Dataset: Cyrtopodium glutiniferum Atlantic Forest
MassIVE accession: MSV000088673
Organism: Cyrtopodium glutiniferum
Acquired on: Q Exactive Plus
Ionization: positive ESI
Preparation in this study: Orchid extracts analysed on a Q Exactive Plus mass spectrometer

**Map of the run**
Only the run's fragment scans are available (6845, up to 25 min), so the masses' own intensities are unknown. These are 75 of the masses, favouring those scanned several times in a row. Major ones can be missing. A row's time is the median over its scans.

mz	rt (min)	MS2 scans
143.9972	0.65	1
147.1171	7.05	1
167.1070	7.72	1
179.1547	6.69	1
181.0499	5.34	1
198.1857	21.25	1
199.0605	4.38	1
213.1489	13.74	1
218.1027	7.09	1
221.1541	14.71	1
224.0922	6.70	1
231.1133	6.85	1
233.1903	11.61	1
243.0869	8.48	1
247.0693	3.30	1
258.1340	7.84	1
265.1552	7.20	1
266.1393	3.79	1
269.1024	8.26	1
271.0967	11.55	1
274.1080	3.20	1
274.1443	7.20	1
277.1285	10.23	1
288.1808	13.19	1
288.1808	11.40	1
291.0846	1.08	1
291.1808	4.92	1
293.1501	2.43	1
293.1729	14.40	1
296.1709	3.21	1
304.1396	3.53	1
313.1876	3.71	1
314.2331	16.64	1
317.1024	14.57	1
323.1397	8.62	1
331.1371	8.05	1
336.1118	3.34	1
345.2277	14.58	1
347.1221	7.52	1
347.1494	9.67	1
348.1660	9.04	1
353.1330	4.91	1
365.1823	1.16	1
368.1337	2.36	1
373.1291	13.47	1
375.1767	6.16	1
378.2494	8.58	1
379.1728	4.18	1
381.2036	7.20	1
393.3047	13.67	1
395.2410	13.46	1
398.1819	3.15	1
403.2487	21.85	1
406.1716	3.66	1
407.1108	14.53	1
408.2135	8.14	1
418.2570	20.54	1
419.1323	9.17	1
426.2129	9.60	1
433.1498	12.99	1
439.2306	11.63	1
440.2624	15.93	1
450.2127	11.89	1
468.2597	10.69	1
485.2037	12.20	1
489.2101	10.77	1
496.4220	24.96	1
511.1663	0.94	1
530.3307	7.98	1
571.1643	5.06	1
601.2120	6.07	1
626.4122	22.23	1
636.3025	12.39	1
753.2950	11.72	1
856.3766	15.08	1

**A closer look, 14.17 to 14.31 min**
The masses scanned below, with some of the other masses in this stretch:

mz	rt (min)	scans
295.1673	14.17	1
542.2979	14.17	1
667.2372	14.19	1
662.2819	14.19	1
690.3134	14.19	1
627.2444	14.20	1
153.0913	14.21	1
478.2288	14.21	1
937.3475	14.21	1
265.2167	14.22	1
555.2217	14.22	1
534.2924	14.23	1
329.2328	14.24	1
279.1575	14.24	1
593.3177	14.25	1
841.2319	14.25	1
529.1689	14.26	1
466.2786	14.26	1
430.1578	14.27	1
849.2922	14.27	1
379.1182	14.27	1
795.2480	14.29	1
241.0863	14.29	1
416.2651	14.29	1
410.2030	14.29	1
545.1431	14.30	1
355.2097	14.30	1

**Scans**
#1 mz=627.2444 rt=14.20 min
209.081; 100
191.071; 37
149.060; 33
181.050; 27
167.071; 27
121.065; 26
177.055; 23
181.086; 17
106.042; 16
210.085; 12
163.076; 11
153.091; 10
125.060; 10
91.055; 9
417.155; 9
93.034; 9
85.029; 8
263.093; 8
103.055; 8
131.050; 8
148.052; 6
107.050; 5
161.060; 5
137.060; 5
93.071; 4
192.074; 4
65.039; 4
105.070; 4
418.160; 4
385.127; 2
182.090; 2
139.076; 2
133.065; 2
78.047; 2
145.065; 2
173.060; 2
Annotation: Ion formula probably C33H39O12+.
Peak formulas, by exact mass: 263.093: C14H15O5+; 209.081: C11H13O4+; 191.071: C11H11O3+; 181.086: C10H13O3+; 181.050: C9H9O4+; 177.055: C10H9O3+; 167.071: C9H11O3+; 163.076: C10H11O2+; 161.060: C10H9O2+; 153.091: C9H13O2+; 149.060: C9H9O2+; 137.060: C8H9O2+; 131.050: C9H7O+; 125.060: C7H9O2+; 121.065: C8H9O+; 107.050: C7H7O+; 106.042: C7H6O+•; 103.055: C8H7+; 93.071: C7H9+; 93.034: C6H5O+; 91.055: C7H7+; 85.029: C4H5O2+

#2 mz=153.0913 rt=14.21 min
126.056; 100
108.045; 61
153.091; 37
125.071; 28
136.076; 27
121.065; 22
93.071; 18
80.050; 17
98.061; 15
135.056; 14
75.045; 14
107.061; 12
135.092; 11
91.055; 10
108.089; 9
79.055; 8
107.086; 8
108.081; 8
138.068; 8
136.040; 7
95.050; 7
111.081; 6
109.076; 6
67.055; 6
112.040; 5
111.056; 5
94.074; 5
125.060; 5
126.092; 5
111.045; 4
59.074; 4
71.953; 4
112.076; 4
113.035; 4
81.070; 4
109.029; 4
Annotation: Likely formula C9H12O2 ([M+H]+, ion C9H13O2+). Some main peaks are unassigned, so the spectrum may be mixed.

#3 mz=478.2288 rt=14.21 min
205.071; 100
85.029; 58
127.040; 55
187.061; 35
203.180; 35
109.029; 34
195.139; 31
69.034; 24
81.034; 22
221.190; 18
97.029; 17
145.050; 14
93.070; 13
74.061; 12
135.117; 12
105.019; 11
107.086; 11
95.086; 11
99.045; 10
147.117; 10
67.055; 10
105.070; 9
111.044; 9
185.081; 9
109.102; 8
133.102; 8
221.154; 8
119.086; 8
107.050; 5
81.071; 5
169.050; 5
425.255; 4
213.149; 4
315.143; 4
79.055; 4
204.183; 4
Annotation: Likely formula C21H32O11 ([M+NH4]+, ion C21H36NO11+).
Peak formulas, by exact mass: 221.154: C14H21O2+; 213.149: C12H21O3+; 205.071: C8H13O6+; 203.180: C15H23+; 195.139: C12H19O2+; 187.061: C8H11O5+; 185.081: C9H13O4+; 169.050: C8H9O4+; 147.117: C11H15+; 145.050: C6H9O4+; 135.117: C10H15+; 133.102: C10H13+; 127.040: C6H7O3+; 119.086: C9H11+; 111.044: C6H7O2+; 109.102: C8H13+; 109.029: C6H5O2+; 107.086: C8H11+; 107.050: C7H7O+; 105.070: C8H9+; 105.019: C3H5O4+; 99.045: C5H7O2+; 97.029: C5H5O2+; 95.086: C7H11+; 93.070: C7H9+; 85.029: C4H5O2+; 81.071: C6H9+; 81.034: C5H5O+; 79.055: C6H7+; 69.034: C4H5O+; 67.055: C5H7+

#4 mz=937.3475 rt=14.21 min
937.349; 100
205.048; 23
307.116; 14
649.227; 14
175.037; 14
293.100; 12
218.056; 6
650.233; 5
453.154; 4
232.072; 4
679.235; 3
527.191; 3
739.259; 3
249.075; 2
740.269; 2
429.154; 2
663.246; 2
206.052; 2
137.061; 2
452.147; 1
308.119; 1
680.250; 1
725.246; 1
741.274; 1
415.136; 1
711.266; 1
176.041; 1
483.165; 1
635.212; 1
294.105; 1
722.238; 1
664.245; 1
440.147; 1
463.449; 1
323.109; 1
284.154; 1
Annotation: Likely formula C46H58O19 ([M+Na]+, ion C46H58NaO19+).
Peak formulas, by exact mass: 937.349: C46H58NaO19+ (precursor); 739.259: C36H44NaO15+ loss of C10H14O4; 527.191: C26H32NaO10+; 453.154: C23H26NaO8+; 429.154: C21H26NaO8+; 307.116: C14H20NaO6+; 293.100: C13H18NaO6+; 249.075: C11H14NaO5+; 232.072: C11H13NaO4+•; 218.056: C10H11NaO4+•; 205.048: C9H10NaO4+; 175.037: C8H8NaO3+; 137.061: C8H9O2+

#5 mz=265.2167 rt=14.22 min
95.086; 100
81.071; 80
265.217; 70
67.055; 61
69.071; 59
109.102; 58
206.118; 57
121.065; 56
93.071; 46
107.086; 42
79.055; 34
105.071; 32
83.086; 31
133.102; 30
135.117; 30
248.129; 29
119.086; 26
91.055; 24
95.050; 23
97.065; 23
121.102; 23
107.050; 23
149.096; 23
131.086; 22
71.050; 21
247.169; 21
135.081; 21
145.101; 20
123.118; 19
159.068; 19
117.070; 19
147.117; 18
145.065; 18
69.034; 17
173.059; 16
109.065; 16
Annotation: Ion formula C17H29O2+; adduct and structure open.
Peak formulas, by exact mass: 265.217: C17H29O2+ (precursor); 149.096: C10H13O+ loss of C7H16O; 147.117: C11H15+ loss of C6H14O2; 145.101: C11H13+; 135.117: C10H15+ loss of C7H14O2; 135.081: C9H11O+ loss of C8H18O; 133.102: C10H13+ loss of C7H16O2; 131.086: C10H11+; 123.118: C9H15+ loss of C8H14O2; 121.102: C9H13+ loss of C8H16O2; 121.065: C8H9O+ loss of C9H20O; 119.086: C9H11+ loss of C8H18O2; 117.070: C9H9+; 109.102: C8H13+ loss of C9H16O2; 109.065: C7H9O+ loss of C10H20O; 107.086: C8H11+ loss of C9H18O2; 107.050: C7H7O+ loss of C10H22O; 105.071: C8H9+ loss of C9H20O2; 97.065: C6H9O+ loss of C11H20O; 95.086: C7H11+ loss of C10H18O2; 95.050: C6H7O+ loss of C11H22O; 93.071: C7H9+ loss of C10H20O2; 91.055: C7H7+ loss of C10H22O2; 83.086: C6H11+ loss of C11H18O2; 81.071: C6H9+ loss of C11H20O2; 79.055: C6H7+ loss of C11H22O2; 71.050: C4H7O+ loss of C13H22O; 69.071: C5H9+ loss of C12H20O2; 69.034: C4H5O+ loss of C13H24O; 67.055: C5H7+ loss of C12H22O2

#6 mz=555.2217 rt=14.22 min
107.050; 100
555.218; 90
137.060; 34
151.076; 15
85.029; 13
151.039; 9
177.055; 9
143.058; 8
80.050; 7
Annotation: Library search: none. No confident formula. Low-mass fragments fit 151.076 C9H11O2+, 107.050 C7H7O+, 85.029 C4H5O2+, 80.050 C5H6N+.

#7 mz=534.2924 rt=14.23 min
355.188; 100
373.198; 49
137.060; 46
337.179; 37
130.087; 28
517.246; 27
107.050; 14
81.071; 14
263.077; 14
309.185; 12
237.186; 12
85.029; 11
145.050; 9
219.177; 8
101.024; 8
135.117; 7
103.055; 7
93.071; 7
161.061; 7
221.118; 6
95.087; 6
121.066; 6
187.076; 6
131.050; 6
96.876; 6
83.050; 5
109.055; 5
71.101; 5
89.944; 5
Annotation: Ion formula C25H44NO11+; adduct and structure open. A better scan would help confirm this.

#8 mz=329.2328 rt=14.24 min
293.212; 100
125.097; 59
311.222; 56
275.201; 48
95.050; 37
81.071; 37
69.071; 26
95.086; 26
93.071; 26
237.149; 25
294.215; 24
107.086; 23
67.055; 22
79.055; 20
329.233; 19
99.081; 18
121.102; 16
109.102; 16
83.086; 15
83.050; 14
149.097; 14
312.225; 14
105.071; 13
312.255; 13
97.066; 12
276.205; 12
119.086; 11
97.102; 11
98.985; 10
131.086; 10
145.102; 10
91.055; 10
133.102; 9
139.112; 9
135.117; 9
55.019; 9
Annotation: Ion formula C18H33O5+; adduct and structure open.
Peak formulas, by exact mass: 329.233: C18H33O5+ (precursor); 293.212: C18H29O3+ loss of 2 H2O; 275.201: C18H27O2+ loss of 3 H2O; 149.097: C10H13O+; 145.102: C11H13+; 139.112: C9H15O+ loss of C9H18O4; 135.117: C10H15+ loss of C8H18O5; 133.102: C10H13+; 131.086: C10H11+; 125.097: C8H13O+; 121.102: C9H13+; 119.086: C9H11+; 109.102: C8H13+; 107.086: C8H11+; 105.071: C8H9+; 99.081: C6H11O+; 97.102: C7H13+; 97.066: C6H9O+; 95.086: C7H11+; 95.050: C6H7O+; 93.071: C7H9+; 91.055: C7H7+; 83.086: C6H11+; 83.050: C5H7O+; 81.071: C6H9+; 79.055: C6H7+; 69.071: C5H9+; 67.055: C5H7+; 55.019: C3H3O+

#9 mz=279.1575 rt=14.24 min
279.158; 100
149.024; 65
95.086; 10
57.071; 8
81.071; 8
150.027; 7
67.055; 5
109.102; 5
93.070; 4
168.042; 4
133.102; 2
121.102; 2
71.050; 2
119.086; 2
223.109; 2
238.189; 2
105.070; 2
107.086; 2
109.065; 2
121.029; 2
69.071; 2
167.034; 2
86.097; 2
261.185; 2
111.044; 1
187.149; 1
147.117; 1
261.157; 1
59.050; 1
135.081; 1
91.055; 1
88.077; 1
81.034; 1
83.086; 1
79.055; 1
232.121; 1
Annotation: Likely formula C14H24O4 ([M+Na]+, ion C14H24NaO4+).

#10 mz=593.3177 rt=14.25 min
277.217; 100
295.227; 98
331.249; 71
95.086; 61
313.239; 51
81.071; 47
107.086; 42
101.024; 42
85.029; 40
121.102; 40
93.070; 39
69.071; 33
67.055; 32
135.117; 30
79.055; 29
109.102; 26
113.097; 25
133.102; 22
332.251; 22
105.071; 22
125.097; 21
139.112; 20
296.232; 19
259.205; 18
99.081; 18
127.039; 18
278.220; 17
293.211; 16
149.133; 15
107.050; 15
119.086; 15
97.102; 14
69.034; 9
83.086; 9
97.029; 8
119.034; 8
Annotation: Ion formula probably C28H49O13+.
Peak formulas, by exact mass: 331.249: C18H35O5+; 313.239: C18H33O4+; 295.227: C18H31O3+; 277.217: C18H29O2+; 149.133: C11H17+; 139.112: C9H15O+; 135.117: C10H15+; 133.102: C10H13+; 127.039: C6H7O3+; 125.097: C8H13O+; 121.102: C9H13+; 119.086: C9H11+; 119.034: C4H7O4+; 113.097: C7H13O+; 109.102: C8H13+; 107.086: C8H11+; 107.050: C7H7O+; 105.071: C8H9+; 101.024: C4H5O3+; 99.081: C6H11O+; 97.102: C7H13+; 97.029: C5H5O2+; 95.086: C7H11+; 93.070: C7H9+; 85.029: C4H5O2+; 83.086: C6H11+; 81.071: C6H9+; 79.055: C6H7+; 69.071: C5H9+; 69.034: C4H5O+; 67.055: C5H7+

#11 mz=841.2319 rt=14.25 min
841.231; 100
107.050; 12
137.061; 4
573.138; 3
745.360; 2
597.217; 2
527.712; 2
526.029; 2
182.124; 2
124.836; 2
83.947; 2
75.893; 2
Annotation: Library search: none. No confident formula. Low-mass fragments fit 137.061 C8H9O2+, 107.050 C7H7O+.

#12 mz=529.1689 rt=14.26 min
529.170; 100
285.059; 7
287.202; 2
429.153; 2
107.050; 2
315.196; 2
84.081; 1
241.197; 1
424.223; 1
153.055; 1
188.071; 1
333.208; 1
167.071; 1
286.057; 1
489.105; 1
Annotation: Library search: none. Tentative formulas, best first: C22H29N2O13+ 0.19. Low-mass fragments fit 167.071 C9H11O3+, 153.055 C8H9O3+, 107.050 C7H7O+, 84.081 C5H10N+. Often a marker: 84.081 (lysine or pipecolate immonium); isomers are possible.

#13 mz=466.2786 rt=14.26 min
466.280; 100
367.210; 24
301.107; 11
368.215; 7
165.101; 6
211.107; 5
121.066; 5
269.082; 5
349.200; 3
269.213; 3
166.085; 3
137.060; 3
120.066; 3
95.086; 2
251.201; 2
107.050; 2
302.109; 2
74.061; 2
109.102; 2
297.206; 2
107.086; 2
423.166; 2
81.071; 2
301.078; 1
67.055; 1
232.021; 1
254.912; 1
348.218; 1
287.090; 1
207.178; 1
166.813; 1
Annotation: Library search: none. No confident formula. Low-mass fragments fit 121.066 C8H9O+, 120.066 C4H10NO3+, 109.102 C8H13+, 107.086 C8H11+, 107.050 C7H7O+, 95.086 C7H11+, 81.071 C6H9+, 74.061 C3H8NO+.

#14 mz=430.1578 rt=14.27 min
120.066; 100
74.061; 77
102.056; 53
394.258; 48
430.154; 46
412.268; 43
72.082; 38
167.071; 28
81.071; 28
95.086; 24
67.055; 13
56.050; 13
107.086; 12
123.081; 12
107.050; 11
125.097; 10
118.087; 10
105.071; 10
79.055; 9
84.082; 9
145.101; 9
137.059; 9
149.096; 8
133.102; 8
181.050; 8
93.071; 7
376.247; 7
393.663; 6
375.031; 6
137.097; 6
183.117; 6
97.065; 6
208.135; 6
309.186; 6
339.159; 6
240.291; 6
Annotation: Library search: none. No confident formula. Low-mass fragments fit 145.101 C11H13+, 137.097 C9H13O+, 133.102 C10H13+, 125.097 C8H13O+, 123.081 C8H11O+, 120.066 C4H10NO3+, 118.087 C5H12NO2+, 107.086 C8H11+, 107.050 C7H7O+, 105.071 C8H9+, 102.056 C4H8NO2+, 97.065 C6H9O+, 95.086 C7H11+, 93.071 C7H9+, 84.082 C5H10N+, 81.071 C6H9+, 79.055 C6H7+, 74.061 C3H8NO+, 72.082 C4H10N+, 67.055 C5H7+, 56.050 C3H6N+.

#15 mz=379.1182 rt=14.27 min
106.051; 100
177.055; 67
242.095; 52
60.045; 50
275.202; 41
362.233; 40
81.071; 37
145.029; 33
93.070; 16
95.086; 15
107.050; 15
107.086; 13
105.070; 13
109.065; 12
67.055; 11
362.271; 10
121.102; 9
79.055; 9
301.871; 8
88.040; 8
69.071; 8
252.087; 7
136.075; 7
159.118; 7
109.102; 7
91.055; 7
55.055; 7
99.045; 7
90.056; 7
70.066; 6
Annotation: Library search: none. Tentative formulas, best first: C14H23N2O8S+ 0.09. Low-mass fragments fit 159.118 C12H15+, 121.102 C9H13+, 109.102 C8H13+, 109.065 C7H9O+, 107.086 C8H11+, 107.050 C7H7O+, 106.051 C3H8NO3+, 105.070 C8H9+, 99.045 C5H7O2+, 95.086 C7H11+, 93.070 C7H9+, 91.055 C7H7+, 90.056 C3H8NO2+, 88.040 C3H6NO2+, 81.071 C6H9+, 79.055 C6H7+, 70.066 C4H8N+, 69.071 C5H9+, 67.055 C5H7+, 60.045 C2H6NO+, 55.055 C4H7+.

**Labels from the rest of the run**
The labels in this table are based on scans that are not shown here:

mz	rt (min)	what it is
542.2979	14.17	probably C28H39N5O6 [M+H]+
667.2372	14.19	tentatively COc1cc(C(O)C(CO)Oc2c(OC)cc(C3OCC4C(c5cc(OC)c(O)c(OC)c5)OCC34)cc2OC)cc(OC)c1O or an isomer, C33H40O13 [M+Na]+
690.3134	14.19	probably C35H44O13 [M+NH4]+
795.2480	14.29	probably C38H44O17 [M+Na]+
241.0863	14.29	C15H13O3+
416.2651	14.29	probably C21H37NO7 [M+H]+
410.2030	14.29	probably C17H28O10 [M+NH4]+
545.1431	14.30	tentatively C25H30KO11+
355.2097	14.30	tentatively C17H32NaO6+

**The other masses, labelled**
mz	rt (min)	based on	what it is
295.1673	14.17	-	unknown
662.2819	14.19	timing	probably [M+NH4]+ of the molecule that gives 667.2372 (C33H40O13)
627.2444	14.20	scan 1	tentatively C33H39O12+
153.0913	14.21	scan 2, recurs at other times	probably C9H12O2 [M+H]+ (the spectrum may be mixed) (perhaps background, or a peak's tail)
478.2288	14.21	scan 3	probably C21H32O11 [M+NH4]+
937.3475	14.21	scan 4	probably C46H58O19 [M+Na]+
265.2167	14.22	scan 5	C17H29O2+
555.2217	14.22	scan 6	unknown
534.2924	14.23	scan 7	probably C25H44NO11+
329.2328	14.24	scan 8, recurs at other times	C18H33O5+ (perhaps background, or a peak's tail)
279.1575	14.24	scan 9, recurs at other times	probably C14H24O4 [M+Na]+ (perhaps background, or a peak's tail)
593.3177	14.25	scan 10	tentatively C28H49O13+
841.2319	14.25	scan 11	unknown
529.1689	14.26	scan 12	unknown
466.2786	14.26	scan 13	unknown
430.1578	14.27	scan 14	unknown
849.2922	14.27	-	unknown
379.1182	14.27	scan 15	unknown

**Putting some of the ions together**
- At 14.19 min, 2 masses probably come from one molecule, tentatively COc1cc(C(O)C(CO)Oc2c(OC)cc(C3OCC4C(c5cc(OC)c(O)c(OC)c5)OCC34)cc2OC)cc(OC)c1O or an isomer (C33H40O13): 667.2372 [M+Na]+ and 662.2819 [M+NH4]+.